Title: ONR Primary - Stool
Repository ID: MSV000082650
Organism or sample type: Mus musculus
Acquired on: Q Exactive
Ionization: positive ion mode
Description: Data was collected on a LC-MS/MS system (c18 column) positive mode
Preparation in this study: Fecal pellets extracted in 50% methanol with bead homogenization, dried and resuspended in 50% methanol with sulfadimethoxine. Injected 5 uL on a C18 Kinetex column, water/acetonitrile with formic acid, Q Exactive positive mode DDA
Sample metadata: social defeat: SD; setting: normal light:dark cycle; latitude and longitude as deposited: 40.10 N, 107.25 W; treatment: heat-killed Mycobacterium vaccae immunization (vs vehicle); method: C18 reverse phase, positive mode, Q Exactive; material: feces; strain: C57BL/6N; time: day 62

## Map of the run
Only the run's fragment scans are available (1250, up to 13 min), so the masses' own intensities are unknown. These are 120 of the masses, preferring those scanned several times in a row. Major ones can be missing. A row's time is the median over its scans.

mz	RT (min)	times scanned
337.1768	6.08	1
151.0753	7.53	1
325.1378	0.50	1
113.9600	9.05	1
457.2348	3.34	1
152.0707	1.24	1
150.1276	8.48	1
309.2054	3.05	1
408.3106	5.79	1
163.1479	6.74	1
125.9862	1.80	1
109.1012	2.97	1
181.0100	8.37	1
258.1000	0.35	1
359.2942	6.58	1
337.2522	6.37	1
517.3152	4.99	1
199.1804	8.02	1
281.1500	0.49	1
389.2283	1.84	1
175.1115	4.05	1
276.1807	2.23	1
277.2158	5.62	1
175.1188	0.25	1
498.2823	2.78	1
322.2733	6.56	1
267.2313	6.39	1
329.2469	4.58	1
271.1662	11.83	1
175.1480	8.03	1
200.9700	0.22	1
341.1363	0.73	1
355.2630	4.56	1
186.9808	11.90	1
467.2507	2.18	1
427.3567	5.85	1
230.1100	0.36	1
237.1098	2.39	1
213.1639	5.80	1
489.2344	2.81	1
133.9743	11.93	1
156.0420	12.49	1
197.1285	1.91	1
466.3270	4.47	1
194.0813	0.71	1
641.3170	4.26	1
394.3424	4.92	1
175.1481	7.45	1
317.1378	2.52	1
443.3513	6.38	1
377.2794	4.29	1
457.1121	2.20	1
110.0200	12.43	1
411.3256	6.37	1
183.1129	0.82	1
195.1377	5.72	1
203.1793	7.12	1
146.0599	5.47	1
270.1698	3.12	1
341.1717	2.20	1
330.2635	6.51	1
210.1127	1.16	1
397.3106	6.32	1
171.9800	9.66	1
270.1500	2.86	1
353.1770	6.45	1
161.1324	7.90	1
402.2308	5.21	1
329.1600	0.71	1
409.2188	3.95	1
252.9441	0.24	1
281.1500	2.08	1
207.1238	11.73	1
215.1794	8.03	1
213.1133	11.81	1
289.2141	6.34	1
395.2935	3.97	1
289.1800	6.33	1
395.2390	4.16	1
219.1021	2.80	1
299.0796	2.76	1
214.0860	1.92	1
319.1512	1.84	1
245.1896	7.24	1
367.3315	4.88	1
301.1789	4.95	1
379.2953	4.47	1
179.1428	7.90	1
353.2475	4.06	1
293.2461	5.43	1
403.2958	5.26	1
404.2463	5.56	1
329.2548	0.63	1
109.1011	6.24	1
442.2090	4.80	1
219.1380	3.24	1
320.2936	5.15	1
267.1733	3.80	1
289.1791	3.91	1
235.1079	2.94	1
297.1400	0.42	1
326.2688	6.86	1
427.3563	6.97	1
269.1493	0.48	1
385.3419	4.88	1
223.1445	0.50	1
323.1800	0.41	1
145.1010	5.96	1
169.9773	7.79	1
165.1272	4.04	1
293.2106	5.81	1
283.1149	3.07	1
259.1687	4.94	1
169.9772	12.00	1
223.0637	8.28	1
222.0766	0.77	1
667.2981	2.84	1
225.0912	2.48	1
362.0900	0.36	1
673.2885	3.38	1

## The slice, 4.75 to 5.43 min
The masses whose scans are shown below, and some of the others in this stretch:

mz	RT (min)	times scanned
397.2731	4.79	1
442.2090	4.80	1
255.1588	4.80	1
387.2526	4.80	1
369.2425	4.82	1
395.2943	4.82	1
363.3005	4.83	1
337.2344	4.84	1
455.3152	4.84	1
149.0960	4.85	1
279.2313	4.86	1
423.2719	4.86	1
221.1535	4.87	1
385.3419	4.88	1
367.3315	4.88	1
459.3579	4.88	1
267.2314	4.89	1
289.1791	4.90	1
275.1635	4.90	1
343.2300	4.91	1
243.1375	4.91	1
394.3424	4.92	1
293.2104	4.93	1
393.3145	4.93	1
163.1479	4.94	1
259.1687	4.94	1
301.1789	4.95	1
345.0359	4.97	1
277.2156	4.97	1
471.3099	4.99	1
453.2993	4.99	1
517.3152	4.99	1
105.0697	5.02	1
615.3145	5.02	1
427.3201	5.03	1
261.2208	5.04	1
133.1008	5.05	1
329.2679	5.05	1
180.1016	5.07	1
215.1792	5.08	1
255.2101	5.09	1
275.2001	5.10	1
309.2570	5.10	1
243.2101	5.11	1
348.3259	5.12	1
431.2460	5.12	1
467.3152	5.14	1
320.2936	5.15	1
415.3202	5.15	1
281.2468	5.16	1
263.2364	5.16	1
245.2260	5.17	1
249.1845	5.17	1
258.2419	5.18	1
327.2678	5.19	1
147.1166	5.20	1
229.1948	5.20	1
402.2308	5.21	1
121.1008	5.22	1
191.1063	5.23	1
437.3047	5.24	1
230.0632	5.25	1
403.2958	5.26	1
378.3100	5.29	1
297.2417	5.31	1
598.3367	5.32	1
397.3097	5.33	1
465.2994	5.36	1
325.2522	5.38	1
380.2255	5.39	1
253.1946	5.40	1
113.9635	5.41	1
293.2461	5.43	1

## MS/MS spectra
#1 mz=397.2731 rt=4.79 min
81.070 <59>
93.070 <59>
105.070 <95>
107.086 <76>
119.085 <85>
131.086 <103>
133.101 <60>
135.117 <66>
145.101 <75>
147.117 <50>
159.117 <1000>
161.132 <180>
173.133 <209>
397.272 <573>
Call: Tentative composition C26H37O3+. Confidence 0.58.
Fragment ions:
81.070 = C6H9+
93.070 = C7H9+
105.070 = C8H9+
107.086 = C8H11+
119.085 = C9H11+
131.086 = C10H11+
133.101 = C10H13+
135.117 = C10H15+
145.101 = C11H13+
147.117 = C11H15+
159.117 = C12H15+
161.132 = C12H17+
173.133 = C13H17+
397.272 = C26H37O3+ precursor

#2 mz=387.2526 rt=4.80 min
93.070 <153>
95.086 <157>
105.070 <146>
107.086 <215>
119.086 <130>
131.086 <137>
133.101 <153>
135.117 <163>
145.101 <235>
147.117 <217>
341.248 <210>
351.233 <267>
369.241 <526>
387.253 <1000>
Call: Ion formula C24H35O4+; adduct and structure open. Confidence 1.00.
Fragment ions:
93.070 = C7H9+
95.086 = C7H11+
105.070 = C8H9+
107.086 = C8H11+
119.086 = C9H11+
131.086 = C10H11+
133.101 = C10H13+
135.117 = C10H15+
145.101 = C11H13+
147.117 = C11H15+
341.248 = C23H33O2+
351.233 = C24H31O2+
369.241 = C24H33O3+
387.253 = C24H35O4+ precursor

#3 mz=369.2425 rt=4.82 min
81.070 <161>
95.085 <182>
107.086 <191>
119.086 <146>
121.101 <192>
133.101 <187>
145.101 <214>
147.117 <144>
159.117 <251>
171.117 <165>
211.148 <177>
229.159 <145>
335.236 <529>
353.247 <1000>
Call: Tentative composition C24H33O3+. Confidence 0.89. Likely class: Steroids and steroid derivatives. This scan alone may not settle the call.
Fragment ions:
81.070 = C6H9+
95.085 = C7H11+
107.086 = C8H11+
119.086 = C9H11+
121.101 = C9H13+
133.101 = C10H13+
145.101 = C11H13+
147.117 = C11H15+
159.117 = C12H15+
171.117 = C13H15+
211.148 = C16H19+
229.159 = C16H21O+

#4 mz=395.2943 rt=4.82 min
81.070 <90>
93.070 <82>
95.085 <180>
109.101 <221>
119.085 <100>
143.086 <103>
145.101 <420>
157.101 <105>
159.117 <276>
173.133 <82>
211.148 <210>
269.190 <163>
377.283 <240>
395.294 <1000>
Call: Ion formula C27H39O2+; adduct and structure open. Confidence 1.00.
Fragment ions:
81.070 = C6H9+
93.070 = C7H9+
95.085 = C7H11+
109.101 = C8H13+
119.085 = C9H11+
143.086 = C11H11+
145.101 = C11H13+
157.101 = C12H13+
159.117 = C12H15+
173.133 = C13H17+
211.148 = C16H19+
269.190 = C19H25O+
377.283 = C27H37O+
395.294 = C27H39O2+ precursor

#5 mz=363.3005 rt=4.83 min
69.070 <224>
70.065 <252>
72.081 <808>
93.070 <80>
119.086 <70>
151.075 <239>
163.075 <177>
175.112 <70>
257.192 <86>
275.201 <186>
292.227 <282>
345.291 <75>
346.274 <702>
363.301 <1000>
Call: C22H39N2O2+; most likely C22H38N2O2 as [M+H]+. No structure assigned. Confidence 0.80.
Fragment ions:
69.070 = C5H9+
70.065 = C4H8N+
72.081 = C4H10N+
93.070 = C7H9+
119.086 = C9H11+
151.075 = C9H11O2+
163.075 = C10H11O2+
175.112 = C12H15O+
275.201 = C18H27O2+
292.227 = C18H30NO2+
345.291 = C22H37N2O+
346.274 = C22H36NO2+
363.301 = C22H39N2O2+ precursor

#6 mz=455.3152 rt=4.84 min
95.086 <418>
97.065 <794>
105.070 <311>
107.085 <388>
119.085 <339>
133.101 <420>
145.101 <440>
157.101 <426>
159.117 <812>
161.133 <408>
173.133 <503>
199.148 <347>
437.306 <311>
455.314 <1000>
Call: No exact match. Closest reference: enoxolone, CC1(C(=O)O)CCC2(C)CCC3(C)C(=CC(=O)C4C5(C)CCC(O)C(C)(C)C5CCC43C)C2C1 ([M+H-H2O]+ 453.3363), shifted by +1.9793 (+O -CH2). That gives C29H43O4+. The formula is firmer than the structure.
Fragment ions:
95.086 = C7H11+
97.065 = C6H9O+
105.070 = C8H9+
107.085 = C8H11+
119.085 = C9H11+
133.101 = C10H13+
145.101 = C11H13+
157.101 = C12H13+
159.117 = C12H15+
161.133 = C12H17+
173.133 = C13H17+
199.148 = C15H19+
437.306 = C29H41O3+
455.314 = C29H43O4+ precursor

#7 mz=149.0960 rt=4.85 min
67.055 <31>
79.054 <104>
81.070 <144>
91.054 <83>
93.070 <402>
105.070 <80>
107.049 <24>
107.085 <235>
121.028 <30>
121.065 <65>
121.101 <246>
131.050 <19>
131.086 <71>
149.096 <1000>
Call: Ion formula C10H13O+; adduct and structure open. Confidence 1.00.
Fragment ions:
67.055 = C5H7+
79.054 = C6H7+
81.070 = C6H9+
91.054 = C7H7+
93.070 = C7H9+
105.070 = C8H9+
107.049 = C7H7O+
107.085 = C8H11+
121.065 = C8H9O+
121.101 = C9H13+
131.086 = C10H11+
149.096 = C10H13O+ precursor
Ranked candidates for C10H14O2 [M+H-H2O]+:
4-cyclohexa-1,5-dien-1-ylbutanoic acid, O=C(O)CCCC1=CCCC=C1 (4%)
not listed (96%)

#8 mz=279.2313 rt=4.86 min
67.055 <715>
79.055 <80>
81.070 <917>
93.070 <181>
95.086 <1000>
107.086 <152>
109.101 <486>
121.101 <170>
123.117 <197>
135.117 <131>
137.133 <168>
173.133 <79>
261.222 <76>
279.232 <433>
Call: Ion formula C18H31O2+; adduct and structure open. Confidence 1.00. Likely class: Fatty Acyls.
Fragment ions:
67.055 = C5H7+
79.055 = C6H7+
81.070 = C6H9+
93.070 = C7H9+
95.086 = C7H11+
107.086 = C8H11+
109.101 = C8H13+
121.101 = C9H13+
123.117 = C9H15+
135.117 = C10H15+
137.133 = C10H17+
261.222 = C18H29O+
279.232 = C18H31O2+ precursor

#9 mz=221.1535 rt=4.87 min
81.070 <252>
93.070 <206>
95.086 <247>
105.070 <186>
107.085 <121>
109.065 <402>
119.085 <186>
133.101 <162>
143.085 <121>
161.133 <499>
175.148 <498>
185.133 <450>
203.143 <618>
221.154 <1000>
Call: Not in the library, but it fragments like Valerenic acid (CC(=CC1CCC(C)C2CCC(C)=C12)C(=O)O) offset by -14.0157 = -CH2. So [M+H]+ of C14H20O2. Most simply one CH2 fewer (demethylated form or lower homolog), position undetermined. The scaffold is a hypothesis.
Fragment ions:
81.070 = C6H9+
93.070 = C7H9+
95.086 = C7H11+
105.070 = C8H9+
107.085 = C8H11+
109.065 = C7H9O+
119.085 = C9H11+
133.101 = C10H13+
143.085 = C11H11+
161.133 = C12H17+
175.148 = C13H19+
185.133 = C14H17+
203.143 = C14H19O+
221.154 = C14H21O2+ precursor

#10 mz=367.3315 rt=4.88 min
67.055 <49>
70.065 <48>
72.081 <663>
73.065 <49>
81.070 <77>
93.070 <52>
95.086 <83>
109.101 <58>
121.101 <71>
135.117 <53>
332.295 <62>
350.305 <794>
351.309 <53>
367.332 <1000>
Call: Ion formula C22H43N2O2+; adduct and structure open. Confidence 0.99.
Fragment ions:
67.055 = C5H7+
70.065 = C4H8N+
72.081 = C4H10N+
73.065 = C4H9O+
81.070 = C6H9+
93.070 = C7H9+
95.086 = C7H11+
109.101 = C8H13+
121.101 = C9H13+
135.117 = C10H15+
332.295 = C22H38NO+
350.305 = C22H40NO2+
367.332 = C22H43N2O2+ precursor

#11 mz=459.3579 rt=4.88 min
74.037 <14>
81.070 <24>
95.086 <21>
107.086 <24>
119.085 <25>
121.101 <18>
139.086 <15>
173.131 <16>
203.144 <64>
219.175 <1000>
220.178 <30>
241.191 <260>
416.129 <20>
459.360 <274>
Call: Ranked ion formulas (unconfirmed): C28H47N2O3+ 0.84. If right, neutral C28H46N2O3, [M+H]+. Assuming C28H47N2O3+: fragment formulas: 241.191 C13H25N2O2+, 219.175 C15H23O+.

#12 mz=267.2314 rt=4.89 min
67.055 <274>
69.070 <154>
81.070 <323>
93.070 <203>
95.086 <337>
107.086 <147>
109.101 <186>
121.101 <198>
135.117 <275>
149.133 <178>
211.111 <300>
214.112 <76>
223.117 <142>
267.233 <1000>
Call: Ion formula C17H31O2+; adduct and structure open. Confidence 0.99.
Fragment ions:
67.055 = C5H7+
69.070 = C5H9+
81.070 = C6H9+
93.070 = C7H9+
95.086 = C7H11+
107.086 = C8H11+
109.101 = C8H13+
121.101 = C9H13+
135.117 = C10H15+
149.133 = C11H17+
267.233 = C17H31O2+ precursor

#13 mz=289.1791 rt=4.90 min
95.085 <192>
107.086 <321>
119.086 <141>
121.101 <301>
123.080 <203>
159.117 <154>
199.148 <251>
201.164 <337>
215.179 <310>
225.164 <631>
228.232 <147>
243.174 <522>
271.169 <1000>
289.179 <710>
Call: Ion formula C18H25O3+; adduct and structure open. Confidence 0.98.
Fragment ions:
95.085 = C7H11+
107.086 = C8H11+
119.086 = C9H11+
121.101 = C9H13+
123.080 = C8H11O+
159.117 = C12H15+
199.148 = C15H19+
201.164 = C15H21+
215.179 = C16H23+
225.164 = C17H21+
243.174 = C17H23O+
271.169 = C18H23O2+
289.179 = C18H25O3+ precursor

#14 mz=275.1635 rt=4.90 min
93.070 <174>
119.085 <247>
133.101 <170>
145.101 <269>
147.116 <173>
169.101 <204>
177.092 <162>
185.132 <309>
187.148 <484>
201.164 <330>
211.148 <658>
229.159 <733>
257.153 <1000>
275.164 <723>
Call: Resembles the [M+H]+ spectrum of parthenolide (C=C1C(=O)OC2C1CCC(C)=CCCC1(C)OC21, m/z 249.1485); the precursor differs by +C2H2. Likely C17H22O3, observed as [M+H]+. Probably C2H2 more (two carbons and a double bond); the site is not known. Treat the relationship as a lead only.
Fragment ions:
93.070 = C7H9+
119.085 = C9H11+
133.101 = C10H13+
145.101 = C11H13+
147.116 = C11H15+
169.101 = C13H13+
177.092 = C11H13O2+
185.132 = C14H17+
187.148 = C14H19+
201.164 = C15H21+
211.148 = C16H19+
229.159 = C16H21O+
257.153 = C17H21O2+
275.164 = C17H23O3+ precursor

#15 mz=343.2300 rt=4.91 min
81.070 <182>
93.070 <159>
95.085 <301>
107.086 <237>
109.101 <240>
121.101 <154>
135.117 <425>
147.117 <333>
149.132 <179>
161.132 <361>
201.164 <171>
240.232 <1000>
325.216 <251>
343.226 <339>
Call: Fragments with one fitting formula: 149.132 C11H17+, 135.117 C10H15+, 121.101 C9H13+, 109.101 C8H13+, 107.086 C8H11+, 95.085 C7H11+, 93.070 C7H9+, 81.070 C6H9+.

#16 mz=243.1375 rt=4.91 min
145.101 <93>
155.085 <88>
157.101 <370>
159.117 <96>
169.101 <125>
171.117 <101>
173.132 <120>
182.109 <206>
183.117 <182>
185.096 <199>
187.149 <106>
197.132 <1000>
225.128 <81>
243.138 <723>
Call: C16H19O2+; most likely C16H18O2 as [M+H]+. No structure assigned. Confidence 0.74.
Fragment ions:
145.101 = C11H13+
155.085 = C12H11+
157.101 = C12H13+
159.117 = C12H15+
169.101 = C13H13+
171.117 = C13H15+
173.132 = C13H17+
182.109 = C14H14+•
183.117 = C14H15+
185.096 = C13H13O+
187.149 = C14H19+
197.132 = C15H17+
225.128 = C16H17O+
243.138 = C16H19O2+ precursor
Ranked candidates for C16H18O2 [M+H]+:
CC1=C2c3cc(C)c(C)cc3C(C)CC2OC1=O (17%)
not listed (83%)

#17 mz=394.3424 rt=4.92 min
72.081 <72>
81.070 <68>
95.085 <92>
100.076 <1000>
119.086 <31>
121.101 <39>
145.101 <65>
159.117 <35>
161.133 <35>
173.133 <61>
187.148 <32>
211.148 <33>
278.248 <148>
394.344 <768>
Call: C23H44N3O2+; most likely C23H43N3O2 as [M+H]+. No structure assigned. Confidence 0.92.
Fragment ions:
72.081 = C4H10N+
81.070 = C6H9+
95.085 = C7H11+
100.076 = C5H10NO+
145.101 = C11H13+
173.133 = C13H17+
278.248 = C18H32NO+
394.344 = C23H44N3O2+ precursor
Ranked candidates for C23H43N3O2 [M+H]+:
CCCCCC=CCC=CCCCC(=O)NCCCCNCCCNC(C)=O (in silico) (15%)
not listed (85%)

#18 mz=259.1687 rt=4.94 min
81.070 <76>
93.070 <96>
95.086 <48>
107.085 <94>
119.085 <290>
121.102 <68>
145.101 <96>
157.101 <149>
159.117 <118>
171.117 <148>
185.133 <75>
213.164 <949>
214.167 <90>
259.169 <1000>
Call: Ion formula C17H23O2+; adduct and structure open. Confidence 1.00.
Fragment ions:
81.070 = C6H9+
93.070 = C7H9+
95.086 = C7H11+
107.085 = C8H11+
119.085 = C9H11+
121.102 = C9H13+
145.101 = C11H13+
157.101 = C12H13+
159.117 = C12H15+
171.117 = C13H15+
185.133 = C14H17+
213.164 = C16H21+
259.169 = C17H23O2+ precursor

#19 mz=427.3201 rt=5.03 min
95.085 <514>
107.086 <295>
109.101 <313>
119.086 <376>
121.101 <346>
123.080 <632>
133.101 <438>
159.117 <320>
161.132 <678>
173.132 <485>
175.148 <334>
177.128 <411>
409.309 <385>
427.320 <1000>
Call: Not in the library, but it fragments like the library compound (COC(=O)C1(C)CCC2(C)CCC3(C)C(=C2C1)CC(=O)C1C2(C)CCC(=O)C(C)(C)C2CCC13C) offset by -56.0262 = -C3H4O. Likely C28H42O3, observed as [M+H]+. The scaffold is a hypothesis.
Fragment ions:
95.085 = C7H11+
107.086 = C8H11+
109.101 = C8H13+
119.086 = C9H11+
121.101 = C9H13+
123.080 = C8H11O+
133.101 = C10H13+
159.117 = C12H15+
161.132 = C12H17+
173.132 = C13H17+
175.148 = C13H19+
177.128 = C12H17O+
409.309 = C28H41O2+
427.320 = C28H43O3+ precursor

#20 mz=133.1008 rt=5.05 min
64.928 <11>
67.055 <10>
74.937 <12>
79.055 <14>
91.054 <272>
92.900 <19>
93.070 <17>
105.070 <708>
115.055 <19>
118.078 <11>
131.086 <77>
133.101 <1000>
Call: Ion formula C10H13+; adduct and structure open. Confidence 1.00.
Fragment ions:
91.054 = C7H7+
105.070 = C8H9+
133.101 = C10H13+ precursor

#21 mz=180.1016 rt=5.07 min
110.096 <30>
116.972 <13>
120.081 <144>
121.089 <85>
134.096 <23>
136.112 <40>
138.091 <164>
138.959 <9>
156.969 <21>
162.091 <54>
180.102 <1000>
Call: Ion formula C10H14NO2+; adduct and structure open. Confidence 0.99.
Fragment ions:
110.096 = C7H12N+
120.081 = C8H10N+
121.089 = C8H11N+•
134.096 = C9H12N+
136.112 = C9H14N+
138.091 = C8H12NO+
162.091 = C10H12NO+
180.102 = C10H14NO2+ precursor

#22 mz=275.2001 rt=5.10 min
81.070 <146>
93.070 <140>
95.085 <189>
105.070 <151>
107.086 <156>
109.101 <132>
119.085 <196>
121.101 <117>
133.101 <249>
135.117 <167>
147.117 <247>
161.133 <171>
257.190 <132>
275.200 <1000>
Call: Ion formula C18H27O2+; adduct and structure open. Confidence 1.00. Likely class: Fatty Acyls.
Fragment ions:
81.070 = C6H9+
93.070 = C7H9+
95.085 = C7H11+
105.070 = C8H9+
107.086 = C8H11+
109.101 = C8H13+
119.085 = C9H11+
121.101 = C9H13+
133.101 = C10H13+
135.117 = C10H15+
147.117 = C11H15+
161.133 = C12H17+
257.190 = C18H25O+
275.200 = C18H27O2+ precursor

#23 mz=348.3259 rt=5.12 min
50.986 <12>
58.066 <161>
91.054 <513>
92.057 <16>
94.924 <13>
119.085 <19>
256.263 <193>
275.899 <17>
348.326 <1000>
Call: Ion formula C23H42NO+; adduct and structure open. Confidence 1.00. Likely class: Benzene and substituted derivatives.
Fragment ions:
58.066 = C3H8N+
91.054 = C7H7+
256.263 = C16H34NO+
348.326 = C23H42NO+ precursor

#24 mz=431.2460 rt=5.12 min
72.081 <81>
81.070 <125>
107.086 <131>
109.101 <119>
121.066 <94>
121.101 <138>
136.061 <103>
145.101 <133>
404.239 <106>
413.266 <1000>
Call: Fragments with one fitting formula: 145.101 C11H13+, 121.101 C9H13+, 109.101 C8H13+, 107.086 C8H11+, 81.070 C6H9+, 72.081 C4H10N+.

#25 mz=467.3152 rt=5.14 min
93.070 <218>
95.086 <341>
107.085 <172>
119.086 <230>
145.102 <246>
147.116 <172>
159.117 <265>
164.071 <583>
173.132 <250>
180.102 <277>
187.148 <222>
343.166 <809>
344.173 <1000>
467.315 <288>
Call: Tentative composition C30H43O4+. Confidence 0.78.
Fragment ions:
93.070 = C7H9+
95.086 = C7H11+
107.085 = C8H11+
119.086 = C9H11+
145.102 = C11H13+
147.116 = C11H15+
159.117 = C12H15+
173.132 = C13H17+
187.148 = C14H19+
467.315 = C30H43O4+ precursor

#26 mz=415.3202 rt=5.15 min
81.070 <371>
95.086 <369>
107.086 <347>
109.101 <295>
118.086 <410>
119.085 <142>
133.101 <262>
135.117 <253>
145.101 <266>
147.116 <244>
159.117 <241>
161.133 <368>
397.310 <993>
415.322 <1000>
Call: [M+H-2H2O]+ of C27H46O5; probably trihydroxycholestanoic acid, CC(CCCC(C)C1CCC2C3C(O)CC4CC(O)CCC4(C)C3CC(O)C12C)C(=O)O or a near isomer. Confidence 0.76. Likely class: Steroids and steroid derivatives.
Fragment ions:
81.070 = C6H9+
95.086 = C7H11+
107.086 = C8H11+
109.101 = C8H13+
119.085 = C9H11+
133.101 = C10H13+
135.117 = C10H15+
145.101 = C11H13+
147.116 = C11H15+
159.117 = C12H15+
161.133 = C12H17+
397.310 = C27H41O2+
415.322 = C27H43O3+ precursor
Ranked candidates for C27H46O5 [M+H-2H2O]+:
trihydroxycholestanoic acid, CC(CCCC(C)C1CCC2C3C(O)CC4CC(O)CCC4(C)C3CC(O)C12C)C(=O)O (19%)
CC(CCCC(C)C1CC(O)C2C3C(O)CC4CC(O)CCC4(C)C3CCC12C)C(=O)O (6%)
CCC1C(O)C2C(CC(O)C3(C)C(C(C)CC(C)C(=O)O)CCC23)C2(C)CCC(O)CC12 (4%)
not listed (71%)

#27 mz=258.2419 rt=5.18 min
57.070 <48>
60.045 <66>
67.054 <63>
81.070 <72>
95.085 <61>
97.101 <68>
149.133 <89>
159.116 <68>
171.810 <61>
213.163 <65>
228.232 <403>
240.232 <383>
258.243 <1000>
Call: C15H32NO2+; most likely C15H31NO2 as [M+H]+. No structure assigned. Confidence 0.77.
Fragment ions:
57.070 = C4H9+
60.045 = C2H6NO+
67.054 = C5H7+
81.070 = C6H9+
95.085 = C7H11+
97.101 = C7H13+
228.232 = C14H30NO+
240.232 = C15H30NO+
258.243 = C15H32NO2+ precursor

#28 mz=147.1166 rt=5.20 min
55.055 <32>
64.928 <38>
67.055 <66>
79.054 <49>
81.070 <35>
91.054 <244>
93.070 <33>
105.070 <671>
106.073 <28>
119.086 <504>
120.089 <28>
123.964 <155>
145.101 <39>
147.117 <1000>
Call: Ion formula C11H15+; adduct and structure open. Confidence 1.00.
Fragment ions:
55.055 = C4H7+
67.055 = C5H7+
79.054 = C6H7+
81.070 = C6H9+
91.054 = C7H7+
93.070 = C7H9+
105.070 = C8H9+
119.086 = C9H11+
147.117 = C11H15+ precursor

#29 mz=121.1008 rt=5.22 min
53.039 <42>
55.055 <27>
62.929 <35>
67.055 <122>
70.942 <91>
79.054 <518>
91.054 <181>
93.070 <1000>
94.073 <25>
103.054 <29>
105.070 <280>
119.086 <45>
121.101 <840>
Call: Ion formula C9H13+; adduct and structure open. Confidence 1.00.
Fragment ions:
53.039 = C4H5+
67.055 = C5H7+
79.054 = C6H7+
91.054 = C7H7+
93.070 = C7H9+
105.070 = C8H9+
121.101 = C9H13+ precursor

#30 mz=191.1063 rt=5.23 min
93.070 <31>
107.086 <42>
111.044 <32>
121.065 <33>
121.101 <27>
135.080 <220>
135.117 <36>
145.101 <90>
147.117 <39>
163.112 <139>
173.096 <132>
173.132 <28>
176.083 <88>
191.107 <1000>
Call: Ion formula C12H15O2+; adduct and structure open. Confidence 1.00.
Fragment ions:
93.070 = C7H9+
107.086 = C8H11+
111.044 = C6H7O2+
121.065 = C8H9O+
121.101 = C9H13+
135.080 = C9H11O+
135.117 = C10H15+
145.101 = C11H13+
147.117 = C11H15+
163.112 = C11H15O+
173.096 = C12H13O+
176.083 = C11H12O2+•
191.107 = C12H15O2+ precursor

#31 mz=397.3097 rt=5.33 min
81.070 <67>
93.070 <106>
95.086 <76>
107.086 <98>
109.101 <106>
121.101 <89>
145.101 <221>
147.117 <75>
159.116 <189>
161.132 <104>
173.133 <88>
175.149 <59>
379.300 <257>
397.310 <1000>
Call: Ion formula C27H41O2+; adduct and structure open. Confidence 1.00. Likely class: Steroids and steroid derivatives.
Fragment ions:
81.070 = C6H9+
93.070 = C7H9+
95.086 = C7H11+
107.086 = C8H11+
109.101 = C8H13+
121.101 = C9H13+
145.101 = C11H13+
147.117 = C11H15+
159.116 = C12H15+
161.132 = C12H17+
173.133 = C13H17+
175.149 = C13H19+
379.300 = C27H39O+
397.310 = C27H41O2+ precursor

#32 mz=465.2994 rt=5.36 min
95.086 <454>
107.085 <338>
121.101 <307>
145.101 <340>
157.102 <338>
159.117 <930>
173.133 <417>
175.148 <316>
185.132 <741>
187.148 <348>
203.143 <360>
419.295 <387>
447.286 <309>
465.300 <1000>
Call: Ion formula C30H41O4+; adduct and structure open. Confidence 0.98.
Fragment ions:
95.086 = C7H11+
107.085 = C8H11+
121.101 = C9H13+
145.101 = C11H13+
157.102 = C12H13+
159.117 = C12H15+
173.133 = C13H17+
175.148 = C13H19+
185.132 = C14H17+
187.148 = C14H19+
203.143 = C14H19O+
419.295 = C29H39O2+
465.300 = C30H41O4+ precursor

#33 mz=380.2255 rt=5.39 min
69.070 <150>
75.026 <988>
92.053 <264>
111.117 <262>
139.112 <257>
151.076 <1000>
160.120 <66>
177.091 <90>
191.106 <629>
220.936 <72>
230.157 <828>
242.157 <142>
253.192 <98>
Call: C21H34NO3S+; most likely C21H33NO3S as [M+H]+. No structure assigned. Confidence 0.97. Likely class: Benzopyrans.
Fragment ions:
69.070 = C5H9+
75.026 = C3H7S+
92.053 = C3H10NS+
111.117 = C8H15+
139.112 = C9H15O+
151.076 = C9H11O2+
177.091 = C11H13O2+
191.106 = C12H15O2+
230.157 = C12H24NOS+
242.157 = C13H24NOS+
Ranked candidates for C21H33NO3S [M+H]+:
CSCCNC(=O)C(C)CCCC1(C)CCc2cc(O)c(C)c(C)c2O1 (in silico) (21%)
not listed (79%)

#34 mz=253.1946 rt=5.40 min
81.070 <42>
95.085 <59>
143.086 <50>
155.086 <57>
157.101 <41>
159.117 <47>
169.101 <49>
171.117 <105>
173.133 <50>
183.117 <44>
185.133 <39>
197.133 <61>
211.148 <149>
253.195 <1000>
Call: Ion formula C19H25+; adduct and structure open. Confidence 1.00.
Fragment ions:
81.070 = C6H9+
95.085 = C7H11+
143.086 = C11H11+
155.086 = C12H11+
157.101 = C12H13+
159.117 = C12H15+
169.101 = C13H13+
171.117 = C13H15+
173.133 = C13H17+
183.117 = C14H15+
185.133 = C14H17+
197.133 = C15H17+
211.148 = C16H19+
253.195 = C19H25+ precursor

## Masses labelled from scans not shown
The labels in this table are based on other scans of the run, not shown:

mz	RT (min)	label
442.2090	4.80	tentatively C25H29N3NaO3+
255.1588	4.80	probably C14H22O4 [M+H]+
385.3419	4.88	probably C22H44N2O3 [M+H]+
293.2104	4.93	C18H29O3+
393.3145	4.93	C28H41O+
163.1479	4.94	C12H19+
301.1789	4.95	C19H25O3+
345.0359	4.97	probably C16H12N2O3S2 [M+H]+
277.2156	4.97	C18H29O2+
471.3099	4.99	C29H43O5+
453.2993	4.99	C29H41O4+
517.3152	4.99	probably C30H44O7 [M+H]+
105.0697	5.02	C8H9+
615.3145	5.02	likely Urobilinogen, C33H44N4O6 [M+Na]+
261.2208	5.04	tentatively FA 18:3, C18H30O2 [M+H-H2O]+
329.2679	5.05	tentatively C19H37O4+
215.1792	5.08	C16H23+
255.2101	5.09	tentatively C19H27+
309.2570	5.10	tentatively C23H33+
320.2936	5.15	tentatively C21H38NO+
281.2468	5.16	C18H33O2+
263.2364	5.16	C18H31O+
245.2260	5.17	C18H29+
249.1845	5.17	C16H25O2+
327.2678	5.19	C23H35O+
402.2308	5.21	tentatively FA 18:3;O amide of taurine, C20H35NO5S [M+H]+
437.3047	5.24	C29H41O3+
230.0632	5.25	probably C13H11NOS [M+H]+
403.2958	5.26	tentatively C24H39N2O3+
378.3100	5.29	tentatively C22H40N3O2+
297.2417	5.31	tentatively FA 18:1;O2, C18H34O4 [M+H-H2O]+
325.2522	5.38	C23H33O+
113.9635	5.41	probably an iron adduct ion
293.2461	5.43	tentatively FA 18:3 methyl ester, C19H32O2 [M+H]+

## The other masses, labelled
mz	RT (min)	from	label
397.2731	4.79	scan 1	tentatively C26H37O3+
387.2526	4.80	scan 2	C24H35O4+
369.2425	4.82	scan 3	tentatively C24H33O3+
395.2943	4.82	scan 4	C27H39O2+
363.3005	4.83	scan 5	probably C22H38N2O2 [M+H]+
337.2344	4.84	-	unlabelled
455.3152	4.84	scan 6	C29H43O4+
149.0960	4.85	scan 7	C10H13O+
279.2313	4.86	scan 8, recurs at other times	C18H31O2+ (perhaps background, or a peak's tail)
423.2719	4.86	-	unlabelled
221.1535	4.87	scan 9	probably C14H20O2 [M+H]+
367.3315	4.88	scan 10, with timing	probably [M+H-H2O]+ of the molecule that gives 385.3419 (C22H44N2O3)
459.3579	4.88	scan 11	unlabelled
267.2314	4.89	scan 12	C17H31O2+
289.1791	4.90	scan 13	C18H25O3+
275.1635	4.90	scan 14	probably C17H22O3 [M+H]+
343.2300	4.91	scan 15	unlabelled
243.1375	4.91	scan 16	probably C16H18O2 [M+H]+
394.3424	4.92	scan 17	probably C23H43N3O2 [M+H]+
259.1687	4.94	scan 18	C17H23O2+
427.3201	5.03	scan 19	probably C28H42O3 [M+H]+
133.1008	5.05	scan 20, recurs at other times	C10H13+ (perhaps background, or a peak's tail)
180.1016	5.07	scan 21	C10H14NO2+
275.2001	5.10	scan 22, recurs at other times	C18H27O2+ (perhaps background, or a peak's tail)
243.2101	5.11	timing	probably [M+H-2H2O]+ of the molecule that gives 261.2208 (tentatively FA 18:3)
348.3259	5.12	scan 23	C23H42NO+
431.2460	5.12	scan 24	unlabelled
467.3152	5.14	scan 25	tentatively C30H43O4+
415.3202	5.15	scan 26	likely trihydroxycholestanoic acid or an isomer, C27H46O5 [M+H-2H2O]+
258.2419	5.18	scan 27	probably C15H31NO2 [M+H]+
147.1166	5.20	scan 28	C11H15+
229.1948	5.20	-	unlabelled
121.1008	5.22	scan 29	C9H13+
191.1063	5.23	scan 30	C12H15O2+
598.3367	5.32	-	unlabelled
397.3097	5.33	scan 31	C27H41O2+
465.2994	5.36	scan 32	C30H41O4+
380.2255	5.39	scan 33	probably C21H33NO3S [M+H]+
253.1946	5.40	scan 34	C19H25+

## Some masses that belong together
- At 4.88 min, 2 masses probably come from one molecule, C22H44N2O3: 385.3419 [M+H]+ and 367.3315 [M+H-H2O]+.
- At 5.04 min, 2 masses probably come from one molecule, tentatively FA 18:3 (C18H30O2): 261.2208 [M+H-H2O]+ and 243.2101 [M+H-2H2O]+.